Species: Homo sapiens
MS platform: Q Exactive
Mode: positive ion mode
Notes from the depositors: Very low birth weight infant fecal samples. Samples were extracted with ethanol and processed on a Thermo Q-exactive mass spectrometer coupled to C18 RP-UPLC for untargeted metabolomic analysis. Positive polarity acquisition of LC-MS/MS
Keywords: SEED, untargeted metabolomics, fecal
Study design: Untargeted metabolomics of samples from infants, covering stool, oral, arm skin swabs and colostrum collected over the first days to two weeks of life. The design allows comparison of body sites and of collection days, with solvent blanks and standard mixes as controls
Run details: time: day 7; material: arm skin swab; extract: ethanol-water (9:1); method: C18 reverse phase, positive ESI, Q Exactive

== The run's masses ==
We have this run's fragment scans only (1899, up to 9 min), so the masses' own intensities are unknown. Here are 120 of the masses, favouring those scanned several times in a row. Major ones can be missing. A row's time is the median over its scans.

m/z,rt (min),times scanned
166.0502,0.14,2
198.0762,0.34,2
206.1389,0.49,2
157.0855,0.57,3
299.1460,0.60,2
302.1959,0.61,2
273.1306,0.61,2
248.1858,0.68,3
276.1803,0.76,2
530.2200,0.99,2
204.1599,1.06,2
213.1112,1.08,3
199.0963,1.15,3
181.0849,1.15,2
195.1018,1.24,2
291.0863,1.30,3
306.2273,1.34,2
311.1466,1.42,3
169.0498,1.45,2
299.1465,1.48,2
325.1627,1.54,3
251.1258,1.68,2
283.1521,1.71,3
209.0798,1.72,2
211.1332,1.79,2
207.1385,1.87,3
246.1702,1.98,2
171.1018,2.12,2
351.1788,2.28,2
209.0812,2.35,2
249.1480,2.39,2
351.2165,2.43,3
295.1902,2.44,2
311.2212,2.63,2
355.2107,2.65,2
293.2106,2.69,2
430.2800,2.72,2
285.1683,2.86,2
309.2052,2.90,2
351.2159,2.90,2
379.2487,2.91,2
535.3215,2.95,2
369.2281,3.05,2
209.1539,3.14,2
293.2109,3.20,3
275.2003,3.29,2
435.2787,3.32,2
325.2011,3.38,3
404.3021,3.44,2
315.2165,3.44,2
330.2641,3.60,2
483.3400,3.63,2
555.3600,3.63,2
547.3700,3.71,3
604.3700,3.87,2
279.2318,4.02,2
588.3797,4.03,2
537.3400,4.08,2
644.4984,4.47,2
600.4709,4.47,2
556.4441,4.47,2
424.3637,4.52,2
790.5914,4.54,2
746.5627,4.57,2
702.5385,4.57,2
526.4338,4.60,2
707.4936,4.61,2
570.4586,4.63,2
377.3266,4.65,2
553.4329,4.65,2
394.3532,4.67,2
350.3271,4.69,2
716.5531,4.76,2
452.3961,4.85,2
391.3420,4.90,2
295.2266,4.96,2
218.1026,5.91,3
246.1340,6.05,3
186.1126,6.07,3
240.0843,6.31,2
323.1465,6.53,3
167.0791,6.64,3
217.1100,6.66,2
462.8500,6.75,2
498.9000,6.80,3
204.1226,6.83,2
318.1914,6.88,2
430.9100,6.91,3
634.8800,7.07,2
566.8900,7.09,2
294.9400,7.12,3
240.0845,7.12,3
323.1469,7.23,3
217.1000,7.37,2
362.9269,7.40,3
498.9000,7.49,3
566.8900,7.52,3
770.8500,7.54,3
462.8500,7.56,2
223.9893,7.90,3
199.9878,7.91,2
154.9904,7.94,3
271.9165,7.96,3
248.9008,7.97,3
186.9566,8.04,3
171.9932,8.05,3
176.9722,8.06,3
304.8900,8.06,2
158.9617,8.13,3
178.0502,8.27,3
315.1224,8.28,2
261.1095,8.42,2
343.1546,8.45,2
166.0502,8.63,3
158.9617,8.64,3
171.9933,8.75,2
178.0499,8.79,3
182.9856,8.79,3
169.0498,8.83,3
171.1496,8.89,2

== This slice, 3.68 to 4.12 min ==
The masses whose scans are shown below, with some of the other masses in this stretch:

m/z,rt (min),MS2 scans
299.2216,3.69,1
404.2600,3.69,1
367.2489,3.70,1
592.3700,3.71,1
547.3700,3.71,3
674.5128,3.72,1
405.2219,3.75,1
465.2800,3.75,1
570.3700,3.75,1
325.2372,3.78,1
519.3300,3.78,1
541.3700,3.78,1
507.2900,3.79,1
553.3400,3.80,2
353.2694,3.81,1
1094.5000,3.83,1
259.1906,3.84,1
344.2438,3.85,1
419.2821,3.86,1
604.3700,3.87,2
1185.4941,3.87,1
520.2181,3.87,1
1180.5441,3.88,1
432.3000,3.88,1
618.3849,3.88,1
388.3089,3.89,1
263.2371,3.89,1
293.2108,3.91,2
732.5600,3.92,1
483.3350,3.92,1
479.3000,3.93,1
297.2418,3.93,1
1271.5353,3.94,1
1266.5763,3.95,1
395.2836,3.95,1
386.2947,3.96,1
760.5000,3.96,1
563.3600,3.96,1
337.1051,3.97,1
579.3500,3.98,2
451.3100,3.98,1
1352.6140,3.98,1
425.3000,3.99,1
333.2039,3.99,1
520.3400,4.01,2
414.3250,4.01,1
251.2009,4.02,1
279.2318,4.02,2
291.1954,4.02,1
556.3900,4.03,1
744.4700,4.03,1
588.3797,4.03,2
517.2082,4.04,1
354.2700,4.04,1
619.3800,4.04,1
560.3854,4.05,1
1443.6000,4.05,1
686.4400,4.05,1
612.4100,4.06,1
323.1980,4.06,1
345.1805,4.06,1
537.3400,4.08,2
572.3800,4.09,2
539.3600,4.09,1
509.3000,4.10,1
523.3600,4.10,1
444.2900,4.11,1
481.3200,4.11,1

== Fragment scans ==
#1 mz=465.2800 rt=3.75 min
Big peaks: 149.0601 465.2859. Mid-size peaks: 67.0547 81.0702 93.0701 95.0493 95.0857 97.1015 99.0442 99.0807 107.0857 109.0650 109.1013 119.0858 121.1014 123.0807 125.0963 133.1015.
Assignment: By mass alone: 119.0858 C9H11+, 109.1013 C8H13+, 107.0857 C8H11+, 97.1015 C7H13+, 95.0857 C7H11+, 93.0701 C7H9+, 81.0702 C6H9+, 67.0547 C5H7+.

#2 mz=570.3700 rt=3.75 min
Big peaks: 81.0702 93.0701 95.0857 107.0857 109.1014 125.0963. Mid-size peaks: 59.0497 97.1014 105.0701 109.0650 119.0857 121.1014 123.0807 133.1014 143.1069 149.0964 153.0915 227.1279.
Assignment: By mass alone: 119.0857 C9H11+, 109.1014 C8H13+, 107.0857 C8H11+, 105.0701 C8H9+, 97.1014 C7H13+, 95.0857 C7H11+, 93.0701 C7H9+, 81.0702 C6H9+, 59.0497 C3H7O+.

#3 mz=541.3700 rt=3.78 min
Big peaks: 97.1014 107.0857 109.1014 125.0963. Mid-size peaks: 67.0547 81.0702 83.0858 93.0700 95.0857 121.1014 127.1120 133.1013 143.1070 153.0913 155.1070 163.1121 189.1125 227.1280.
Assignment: Best ion formula, uncertain: C30H53O8+.
Fragment ions:
- m/z 227.1280 C12H19O4+
- m/z 189.1125 C9H17O4+
- m/z 163.1121 C11H15O+
- m/z 155.1070 C9H15O2+
- m/z 153.0913 C9H13O2+
- m/z 143.1070 C8H15O2+
- m/z 127.1120 C8H15O+
- m/z 109.1014 C8H13+
- m/z 107.0857 C8H11+
- m/z 97.1014 C7H13+
- m/z 95.0857 C7H11+
- m/z 93.0700 C7H9+
- m/z 83.0858 C6H11+
- m/z 81.0702 C6H9+
- m/z 67.0547 C5H7+

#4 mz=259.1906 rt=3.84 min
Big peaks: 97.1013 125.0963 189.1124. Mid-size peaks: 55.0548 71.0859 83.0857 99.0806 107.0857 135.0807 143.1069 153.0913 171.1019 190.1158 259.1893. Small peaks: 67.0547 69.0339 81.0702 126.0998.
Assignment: Likely formula C14H26O4 ([M+H]+, ion C14H27O4+).
Fragment ions:
- m/z 259.1893 C14H27O4+ (precursor)
- m/z 189.1124 C9H17O4+ (loss of C5H10)
- m/z 171.1019 C9H15O3+ (loss of C5H12O)
- m/z 143.1069 C8H15O2+
- m/z 107.0857 C8H11+
- m/z 99.0806 C6H11O+
- m/z 97.1013 C7H13+
- m/z 83.0857 C6H11+
- m/z 81.0702 C6H9+
- m/z 71.0859 C5H11+
- m/z 69.0339 C4H5O+
- m/z 67.0547 C5H7+
- m/z 55.0548 C4H7+
Structure candidates for C14H26O4 [M+H]+, most likely first:
- 9-(3-methylbutoxy)-9-oxononanoic acid, CC(C)CCOC(=O)CCCCCCCC(=O)O 34%
- 9-oxo-9-pentoxynonanoic acid, CCCCCOC(=O)CCCCCCCC(=O)O 14%
- 8-hexanoyloxyoctanoic acid, CCCCCC(=O)OCCCCCCCC(=O)O (in silico) 4%
- none of these 48%

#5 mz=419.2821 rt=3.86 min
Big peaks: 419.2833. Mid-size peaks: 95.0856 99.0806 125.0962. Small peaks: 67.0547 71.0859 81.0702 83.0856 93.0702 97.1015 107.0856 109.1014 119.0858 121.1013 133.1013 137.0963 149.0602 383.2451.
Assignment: Composition C25H39O5+; not identified further.
Fragment ions:
- m/z 419.2833 C25H39O5+ (precursor)
- m/z 149.0602 C9H9O2+
- m/z 137.0963 C9H13O+
- m/z 119.0858 C9H11+
- m/z 109.1014 C8H13+
- m/z 107.0856 C8H11+
- m/z 99.0806 C6H11O+
- m/z 97.1015 C7H13+
- m/z 95.0856 C7H11+
- m/z 93.0702 C7H9+
- m/z 83.0856 C6H11+
- m/z 81.0702 C6H9+
- m/z 71.0859 C5H11+
- m/z 67.0547 C5H7+

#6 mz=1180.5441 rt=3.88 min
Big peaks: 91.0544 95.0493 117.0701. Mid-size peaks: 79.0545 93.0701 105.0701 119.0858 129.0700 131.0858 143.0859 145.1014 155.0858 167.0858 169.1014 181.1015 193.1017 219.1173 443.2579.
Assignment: By mass alone: 155.0858 C12H11+, 145.1014 C11H13+, 143.0859 C11H11+, 131.0858 C10H11+, 119.0858 C9H11+, 117.0701 C9H9+, 105.0701 C8H9+, 93.0701 C7H9+, 91.0544 C7H7+, 79.0545 C6H7+.

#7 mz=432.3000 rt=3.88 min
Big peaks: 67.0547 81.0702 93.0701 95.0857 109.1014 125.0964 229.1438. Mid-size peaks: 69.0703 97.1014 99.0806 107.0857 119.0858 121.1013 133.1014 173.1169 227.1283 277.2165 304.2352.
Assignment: Best ion formula, uncertain: C22H42NO7+. This scan alone may not settle the call.
Fragment ions:
- m/z 229.1438 C12H21O4+
- m/z 227.1283 C12H19O4+
- m/z 173.1169 C9H17O3+
- m/z 119.0858 C9H11+
- m/z 109.1014 C8H13+
- m/z 107.0857 C8H11+
- m/z 99.0806 C6H11O+
- m/z 97.1014 C7H13+
- m/z 95.0857 C7H11+
- m/z 93.0701 C7H9+
- m/z 81.0702 C6H9+
- m/z 69.0703 C5H9+
- m/z 67.0547 C5H7+

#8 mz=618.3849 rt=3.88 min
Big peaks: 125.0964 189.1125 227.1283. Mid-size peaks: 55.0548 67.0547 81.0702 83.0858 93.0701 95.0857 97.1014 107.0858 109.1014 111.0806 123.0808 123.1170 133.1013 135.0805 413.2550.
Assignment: Best ion formula, uncertain: C31H56NO11+.
Fragment ions:
- m/z 413.2550 C22H37O7+
- m/z 227.1283 C12H19O4+
- m/z 189.1125 C9H17O4+
- m/z 123.1170 C9H15+
- m/z 111.0806 C7H11O+
- m/z 109.1014 C8H13+
- m/z 107.0858 C8H11+
- m/z 97.1014 C7H13+
- m/z 95.0857 C7H11+
- m/z 93.0701 C7H9+
- m/z 83.0858 C6H11+
- m/z 81.0702 C6H9+
- m/z 67.0547 C5H7+
- m/z 55.0548 C4H7+

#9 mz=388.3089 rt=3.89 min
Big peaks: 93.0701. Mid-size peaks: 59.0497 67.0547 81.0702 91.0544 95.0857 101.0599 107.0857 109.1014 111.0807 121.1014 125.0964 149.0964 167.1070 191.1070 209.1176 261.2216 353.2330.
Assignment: Likely formula C21H38O5 ([M+NH4]+, ion C21H42NO5+). This scan alone may not settle the call.
Fragment ions:
- m/z 261.2216 C18H29O+
- m/z 209.1176 C12H17O3+
- m/z 191.1070 C12H15O2+
- m/z 167.1070 C10H15O2+
- m/z 111.0807 C7H11O+
- m/z 109.1014 C8H13+
- m/z 107.0857 C8H11+
- m/z 101.0599 C5H9O2+
- m/z 95.0857 C7H11+
- m/z 93.0701 C7H9+
- m/z 91.0544 C7H7+
- m/z 81.0702 C6H9+
- m/z 67.0547 C5H7+
- m/z 59.0497 C3H7O+

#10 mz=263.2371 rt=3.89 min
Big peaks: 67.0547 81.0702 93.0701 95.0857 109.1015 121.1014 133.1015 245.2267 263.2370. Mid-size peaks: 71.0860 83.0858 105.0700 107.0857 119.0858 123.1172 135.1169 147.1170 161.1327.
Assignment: Composition C18H31O+; not identified further. Likely class: Fatty Acyls.
Fragment ions:
- m/z 263.2370 C18H31O+ (precursor)
- m/z 245.2267 C18H29+ (loss of H2O)
- m/z 161.1327 C12H17+
- m/z 147.1170 C11H15+
- m/z 135.1169 C10H15+
- m/z 123.1172 C9H15+
- m/z 119.0858 C9H11+
- m/z 109.1015 C8H13+
- m/z 107.0857 C8H11+
- m/z 105.0700 C8H9+
- m/z 95.0857 C7H11+
- m/z 93.0701 C7H9+
- m/z 83.0858 C6H11+
- m/z 81.0702 C6H9+
- m/z 71.0860 C5H11+
- m/z 67.0547 C5H7+

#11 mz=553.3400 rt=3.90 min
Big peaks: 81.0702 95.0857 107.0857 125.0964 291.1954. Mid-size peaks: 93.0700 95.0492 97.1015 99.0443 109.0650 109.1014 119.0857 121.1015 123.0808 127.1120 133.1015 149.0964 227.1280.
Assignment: By mass alone: 119.0857 C9H11+, 109.1014 C8H13+, 107.0857 C8H11+, 97.1015 C7H13+, 95.0857 C7H11+, 93.0700 C7H9+, 81.0702 C6H9+. Ranked ion formulas (unconfirmed): C30H49O9+, score 0.10. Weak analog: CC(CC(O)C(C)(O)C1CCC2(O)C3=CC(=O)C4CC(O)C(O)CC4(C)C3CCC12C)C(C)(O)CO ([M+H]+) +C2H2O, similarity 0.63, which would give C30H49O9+.

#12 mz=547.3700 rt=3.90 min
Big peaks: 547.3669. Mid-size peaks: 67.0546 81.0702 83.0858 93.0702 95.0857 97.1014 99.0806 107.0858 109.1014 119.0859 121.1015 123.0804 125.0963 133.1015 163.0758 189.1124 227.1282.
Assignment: By mass alone: 119.0859 C9H11+, 109.1014 C8H13+, 107.0858 C8H11+, 97.1014 C7H13+, 95.0857 C7H11+, 93.0702 C7H9+, 83.0858 C6H11+, 81.0702 C6H9+, 67.0546 C5H7+.

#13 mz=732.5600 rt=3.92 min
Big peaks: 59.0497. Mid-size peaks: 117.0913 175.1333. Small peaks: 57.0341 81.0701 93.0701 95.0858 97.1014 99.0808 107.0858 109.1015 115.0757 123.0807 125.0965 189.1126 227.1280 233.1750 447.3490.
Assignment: By mass alone: 97.1014 C7H13+, 95.0858 C7H11+, 81.0701 C6H9+, 59.0497 C3H7O+, 57.0341 C3H5O+. Ranked ion formulas (unconfirmed): C40H78NO10+, score 0.21.

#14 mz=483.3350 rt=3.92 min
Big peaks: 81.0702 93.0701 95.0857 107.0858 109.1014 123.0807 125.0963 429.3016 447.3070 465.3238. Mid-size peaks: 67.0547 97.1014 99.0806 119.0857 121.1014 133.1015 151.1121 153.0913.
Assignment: Best ion formula, uncertain: C27H47O7+. This scan alone may not settle the call.
Fragment ions:
- m/z 465.3238 C27H45O6+ (loss of H2O)
- m/z 447.3070 C27H43O5+ (loss of 2 H2O)
- m/z 429.3016 C27H41O4+ (loss of 3 H2O)
- m/z 153.0913 C9H13O2+
- m/z 151.1121 C10H15O+
- m/z 119.0857 C9H11+
- m/z 109.1014 C8H13+
- m/z 107.0858 C8H11+
- m/z 99.0806 C6H11O+
- m/z 97.1014 C7H13+
- m/z 95.0857 C7H11+
- m/z 93.0701 C7H9+
- m/z 81.0702 C6H9+
- m/z 67.0547 C5H7+

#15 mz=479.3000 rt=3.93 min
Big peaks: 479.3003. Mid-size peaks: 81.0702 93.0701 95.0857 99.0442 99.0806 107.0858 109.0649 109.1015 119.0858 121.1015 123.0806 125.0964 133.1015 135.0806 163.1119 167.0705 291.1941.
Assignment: Best ion formula, uncertain: C27H43O7+. This ion alone may not settle the call.
Fragment ions:
- m/z 479.3003 C27H43O7+ (precursor)
- m/z 291.1941 C18H27O3+
- m/z 167.0705 C9H11O3+
- m/z 163.1119 C11H15O+
- m/z 119.0858 C9H11+
- m/z 109.1015 C8H13+
- m/z 109.0649 C7H9O+
- m/z 107.0858 C8H11+
- m/z 99.0806 C6H11O+
- m/z 99.0442 C5H7O2+
- m/z 95.0857 C7H11+
- m/z 93.0701 C7H9+
- m/z 81.0702 C6H9+

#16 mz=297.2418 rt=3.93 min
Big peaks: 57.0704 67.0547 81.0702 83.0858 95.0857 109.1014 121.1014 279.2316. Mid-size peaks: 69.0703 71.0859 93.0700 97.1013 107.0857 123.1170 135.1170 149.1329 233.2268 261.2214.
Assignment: A weak lead: FA 18:1;O2, C18H34O4, [M+H-H2O]+.
Fragment ions:
- m/z 279.2316 C18H31O2+ (loss of H2O)
- m/z 261.2214 C18H29O+ (loss of 2 H2O)
- m/z 233.2268 C17H29+ (loss of CH2O2 + H2O)
- m/z 149.1329 C11H17+
- m/z 135.1170 C10H15+
- m/z 123.1170 C9H15+
- m/z 109.1014 C8H13+
- m/z 107.0857 C8H11+
- m/z 97.1013 C7H13+
- m/z 95.0857 C7H11+
- m/z 93.0700 C7H9+
- m/z 83.0858 C6H11+
- m/z 81.0702 C6H9+
- m/z 71.0859 C5H11+
- m/z 69.0703 C5H9+
- m/z 67.0547 C5H7+
- m/z 57.0704 C4H9+

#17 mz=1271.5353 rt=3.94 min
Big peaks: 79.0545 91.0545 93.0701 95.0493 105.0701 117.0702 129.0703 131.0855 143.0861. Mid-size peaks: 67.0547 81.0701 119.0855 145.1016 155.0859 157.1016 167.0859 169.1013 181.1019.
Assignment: By mass alone: 157.1016 C12H13+, 155.0859 C12H11+, 145.1016 C11H13+, 143.0861 C11H11+, 129.0703 C10H9+, 117.0702 C9H9+, 105.0701 C8H9+, 93.0701 C7H9+, 91.0545 C7H7+, 81.0701 C6H9+, 79.0545 C6H7+, 67.0547 C5H7+.

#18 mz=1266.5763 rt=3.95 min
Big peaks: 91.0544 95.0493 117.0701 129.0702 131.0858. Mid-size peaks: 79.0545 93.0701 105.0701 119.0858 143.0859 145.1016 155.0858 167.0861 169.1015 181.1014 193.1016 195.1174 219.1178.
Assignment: By mass alone: 145.1016 C11H13+, 143.0859 C11H11+, 131.0858 C10H11+, 129.0702 C10H9+, 119.0858 C9H11+, 117.0701 C9H9+, 105.0701 C8H9+, 93.0701 C7H9+, 91.0544 C7H7+, 79.0545 C6H7+.

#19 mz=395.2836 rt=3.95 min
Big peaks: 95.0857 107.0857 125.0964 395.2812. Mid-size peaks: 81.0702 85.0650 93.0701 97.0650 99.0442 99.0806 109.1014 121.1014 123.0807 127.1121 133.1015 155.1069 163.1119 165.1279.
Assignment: Best ion formula, uncertain: C23H39O5+.
Fragment ions:
- m/z 395.2812 C23H39O5+ (precursor)
- m/z 165.1279 C11H17O+
- m/z 163.1119 C11H15O+
- m/z 155.1069 C9H15O2+
- m/z 127.1121 C8H15O+
- m/z 109.1014 C8H13+
- m/z 107.0857 C8H11+
- m/z 99.0806 C6H11O+
- m/z 99.0442 C5H7O2+
- m/z 97.0650 C6H9O+
- m/z 95.0857 C7H11+
- m/z 93.0701 C7H9+
- m/z 85.0650 C5H9O+
- m/z 81.0702 C6H9+

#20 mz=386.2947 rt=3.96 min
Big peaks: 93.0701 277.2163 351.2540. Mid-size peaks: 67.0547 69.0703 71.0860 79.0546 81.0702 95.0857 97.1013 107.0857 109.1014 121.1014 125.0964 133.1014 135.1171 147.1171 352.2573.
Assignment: By mass alone: 147.1171 C11H15+, 135.1171 C10H15+, 109.1014 C8H13+, 107.0857 C8H11+, 97.1013 C7H13+, 95.0857 C7H11+, 93.0701 C7H9+, 81.0702 C6H9+, 79.0546 C6H7+, 71.0860 C5H11+, 69.0703 C5H9+, 67.0547 C5H7+.

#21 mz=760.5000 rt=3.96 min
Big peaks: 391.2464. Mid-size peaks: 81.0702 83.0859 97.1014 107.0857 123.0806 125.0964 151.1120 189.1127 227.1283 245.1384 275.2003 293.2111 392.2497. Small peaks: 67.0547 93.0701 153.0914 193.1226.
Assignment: By mass alone: 107.0857 C8H11+, 97.1014 C7H13+, 93.0701 C7H9+, 83.0859 C6H11+, 81.0702 C6H9+, 67.0547 C5H7+.

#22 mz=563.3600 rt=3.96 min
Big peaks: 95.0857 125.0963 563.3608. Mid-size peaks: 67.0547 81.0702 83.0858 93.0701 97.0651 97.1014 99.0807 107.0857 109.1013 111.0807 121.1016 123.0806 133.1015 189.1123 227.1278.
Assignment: Best ion formula, uncertain: C30H52NaO8+. This scan alone may not settle the call.
Fragment ions:
- m/z 563.3608 C30H52NaO8+ (precursor)
- m/z 189.1123 C9H17O4+
- m/z 111.0807 C7H11O+
- m/z 109.1013 C8H13+
- m/z 107.0857 C8H11+
- m/z 99.0807 C6H11O+
- m/z 97.1014 C7H13+
- m/z 97.0651 C6H9O+
- m/z 95.0857 C7H11+
- m/z 93.0701 C7H9+
- m/z 83.0858 C6H11+
- m/z 81.0702 C6H9+
- m/z 67.0547 C5H7+

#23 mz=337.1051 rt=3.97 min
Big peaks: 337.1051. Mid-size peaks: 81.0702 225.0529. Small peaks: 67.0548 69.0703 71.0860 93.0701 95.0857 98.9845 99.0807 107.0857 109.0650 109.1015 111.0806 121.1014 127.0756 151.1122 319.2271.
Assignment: Likely formula C18H18O5 ([M+Na]+, ion C18H18NaO5+). This scan alone may not settle the call.
Fragment ions:
- m/z 337.1051 C18H18NaO5+ (precursor)
- m/z 151.1122 C10H15O+
- m/z 127.0756 C7H11O2+
- m/z 111.0806 C7H11O+
- m/z 109.1015 C8H13+
- m/z 109.0650 C7H9O+
- m/z 107.0857 C8H11+
- m/z 99.0807 C6H11O+
- m/z 95.0857 C7H11+
- m/z 93.0701 C7H9+
- m/z 81.0702 C6H9+
- m/z 71.0860 C5H11+
- m/z 69.0703 C5H9+
- m/z 67.0548 C5H7+

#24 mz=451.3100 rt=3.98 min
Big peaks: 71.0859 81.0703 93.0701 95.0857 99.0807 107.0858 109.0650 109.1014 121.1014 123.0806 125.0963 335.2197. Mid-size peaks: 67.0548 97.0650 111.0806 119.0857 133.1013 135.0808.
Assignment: By mass alone: 119.0857 C9H11+, 109.1014 C8H13+, 107.0858 C8H11+, 95.0857 C7H11+, 93.0701 C7H9+, 81.0703 C6H9+, 71.0859 C5H11+, 67.0548 C5H7+.

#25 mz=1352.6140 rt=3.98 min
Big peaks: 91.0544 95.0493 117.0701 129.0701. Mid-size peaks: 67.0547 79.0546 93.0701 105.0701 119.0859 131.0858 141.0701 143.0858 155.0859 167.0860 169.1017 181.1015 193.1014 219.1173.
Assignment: By mass alone: 169.1017 C13H13+, 155.0859 C12H11+, 143.0858 C11H11+, 141.0701 C11H9+, 131.0858 C10H11+, 129.0701 C10H9+, 119.0859 C9H11+, 117.0701 C9H9+, 105.0701 C8H9+, 93.0701 C7H9+, 91.0544 C7H7+, 79.0546 C6H7+, 67.0547 C5H7+.

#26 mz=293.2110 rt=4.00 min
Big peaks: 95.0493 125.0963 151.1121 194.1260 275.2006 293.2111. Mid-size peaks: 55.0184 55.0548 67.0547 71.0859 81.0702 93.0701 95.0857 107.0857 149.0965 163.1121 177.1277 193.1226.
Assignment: Composition C18H29O3+; not identified further. Likely class: Fatty Acyls.
Fragment ions:
- m/z 293.2111 C18H29O3+ (precursor)
- m/z 275.2006 C18H27O2+ (loss of H2O)
- m/z 193.1226 C12H17O2+
- m/z 177.1277 C12H17O+
- m/z 163.1121 C11H15O+
- m/z 151.1121 C10H15O+
- m/z 107.0857 C8H11+
- m/z 95.0857 C7H11+
- m/z 95.0493 C6H7O+
- m/z 93.0701 C7H9+
- m/z 81.0702 C6H9+
- m/z 71.0859 C5H11+
- m/z 67.0547 C5H7+
- m/z 55.0548 C4H7+
- m/z 55.0184 C3H3O+

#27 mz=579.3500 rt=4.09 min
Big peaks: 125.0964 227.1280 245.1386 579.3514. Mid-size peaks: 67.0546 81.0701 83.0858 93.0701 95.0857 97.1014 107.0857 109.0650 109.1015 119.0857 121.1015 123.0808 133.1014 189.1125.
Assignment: Composition C30H52NaO9+; not identified further. This ion alone may not settle the call.
Fragment ions:
- m/z 579.3514 C30H52NaO9+ (precursor)
- m/z 189.1125 C9H17O4+
- m/z 119.0857 C9H11+
- m/z 109.1015 C8H13+
- m/z 109.0650 C7H9O+
- m/z 107.0857 C8H11+
- m/z 97.1014 C7H13+
- m/z 95.0857 C7H11+
- m/z 93.0701 C7H9+
- m/z 83.0858 C6H11+
- m/z 81.0701 C6H9+
- m/z 67.0546 C5H7+

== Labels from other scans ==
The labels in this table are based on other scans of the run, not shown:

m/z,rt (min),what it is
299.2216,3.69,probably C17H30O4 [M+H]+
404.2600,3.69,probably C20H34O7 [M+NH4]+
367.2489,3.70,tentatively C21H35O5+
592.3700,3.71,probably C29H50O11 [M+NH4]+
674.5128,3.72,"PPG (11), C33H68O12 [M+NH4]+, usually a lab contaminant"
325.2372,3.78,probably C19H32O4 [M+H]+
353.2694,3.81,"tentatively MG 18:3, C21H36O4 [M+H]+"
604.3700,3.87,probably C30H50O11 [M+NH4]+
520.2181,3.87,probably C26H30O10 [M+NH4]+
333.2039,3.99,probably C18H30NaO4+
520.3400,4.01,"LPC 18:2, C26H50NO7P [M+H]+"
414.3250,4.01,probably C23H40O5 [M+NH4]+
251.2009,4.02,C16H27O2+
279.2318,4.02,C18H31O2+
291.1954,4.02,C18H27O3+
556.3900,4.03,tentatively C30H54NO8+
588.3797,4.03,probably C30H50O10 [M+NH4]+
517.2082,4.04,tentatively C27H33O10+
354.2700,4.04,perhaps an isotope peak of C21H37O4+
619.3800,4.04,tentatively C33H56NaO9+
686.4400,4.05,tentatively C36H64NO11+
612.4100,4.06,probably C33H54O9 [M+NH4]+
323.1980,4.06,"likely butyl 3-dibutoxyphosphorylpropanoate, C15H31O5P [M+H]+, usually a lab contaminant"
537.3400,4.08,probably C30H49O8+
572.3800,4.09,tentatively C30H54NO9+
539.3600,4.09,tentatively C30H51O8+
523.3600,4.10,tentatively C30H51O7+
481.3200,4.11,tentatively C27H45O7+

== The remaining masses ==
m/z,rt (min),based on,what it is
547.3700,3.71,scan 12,unknown
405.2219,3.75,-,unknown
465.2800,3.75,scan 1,unknown
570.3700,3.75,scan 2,unknown
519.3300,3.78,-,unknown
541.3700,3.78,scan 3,tentatively C30H53O8+
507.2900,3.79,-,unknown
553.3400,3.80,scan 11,unknown
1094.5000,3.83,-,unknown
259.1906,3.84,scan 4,probably C14H26O4 [M+H]+
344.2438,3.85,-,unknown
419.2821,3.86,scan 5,C25H39O5+
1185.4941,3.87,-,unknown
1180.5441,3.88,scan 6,unknown
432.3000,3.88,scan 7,tentatively C22H42NO7+
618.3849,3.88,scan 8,tentatively C31H56NO11+
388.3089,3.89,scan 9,probably C21H38O5 [M+NH4]+
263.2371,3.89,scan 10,C18H31O+
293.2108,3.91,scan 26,C18H29O3+
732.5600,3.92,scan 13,unknown
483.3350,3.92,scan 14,tentatively C27H47O7+
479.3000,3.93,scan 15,tentatively C27H43O7+
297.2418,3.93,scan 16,"tentatively FA 18:1;O2, C18H34O4 [M+H-H2O]+"
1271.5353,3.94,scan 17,unknown
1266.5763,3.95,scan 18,unknown
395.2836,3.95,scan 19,tentatively C23H39O5+
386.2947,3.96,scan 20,unknown
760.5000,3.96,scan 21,unknown
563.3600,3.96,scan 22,tentatively C30H52NaO8+
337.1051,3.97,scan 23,probably C18H18O5 [M+Na]+
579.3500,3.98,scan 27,probably C30H52NaO9+
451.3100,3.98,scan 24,unknown
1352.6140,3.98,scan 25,unknown
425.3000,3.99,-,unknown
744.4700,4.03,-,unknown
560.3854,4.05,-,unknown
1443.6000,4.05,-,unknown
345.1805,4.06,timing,"probably [M+Na]+ of the molecule that gives 323.1980 (likely butyl 3-dibutoxyphosphorylpropanoate), usually a lab contaminant"
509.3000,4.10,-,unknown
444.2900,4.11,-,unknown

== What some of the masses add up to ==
- At 4.06 min, 2 masses probably come from one molecule, likely butyl 3-dibutoxyphosphorylpropanoate (C15H31O5P), usually a lab contaminant: 323.1980 [M+H]+ and 345.1805 [M+Na]+.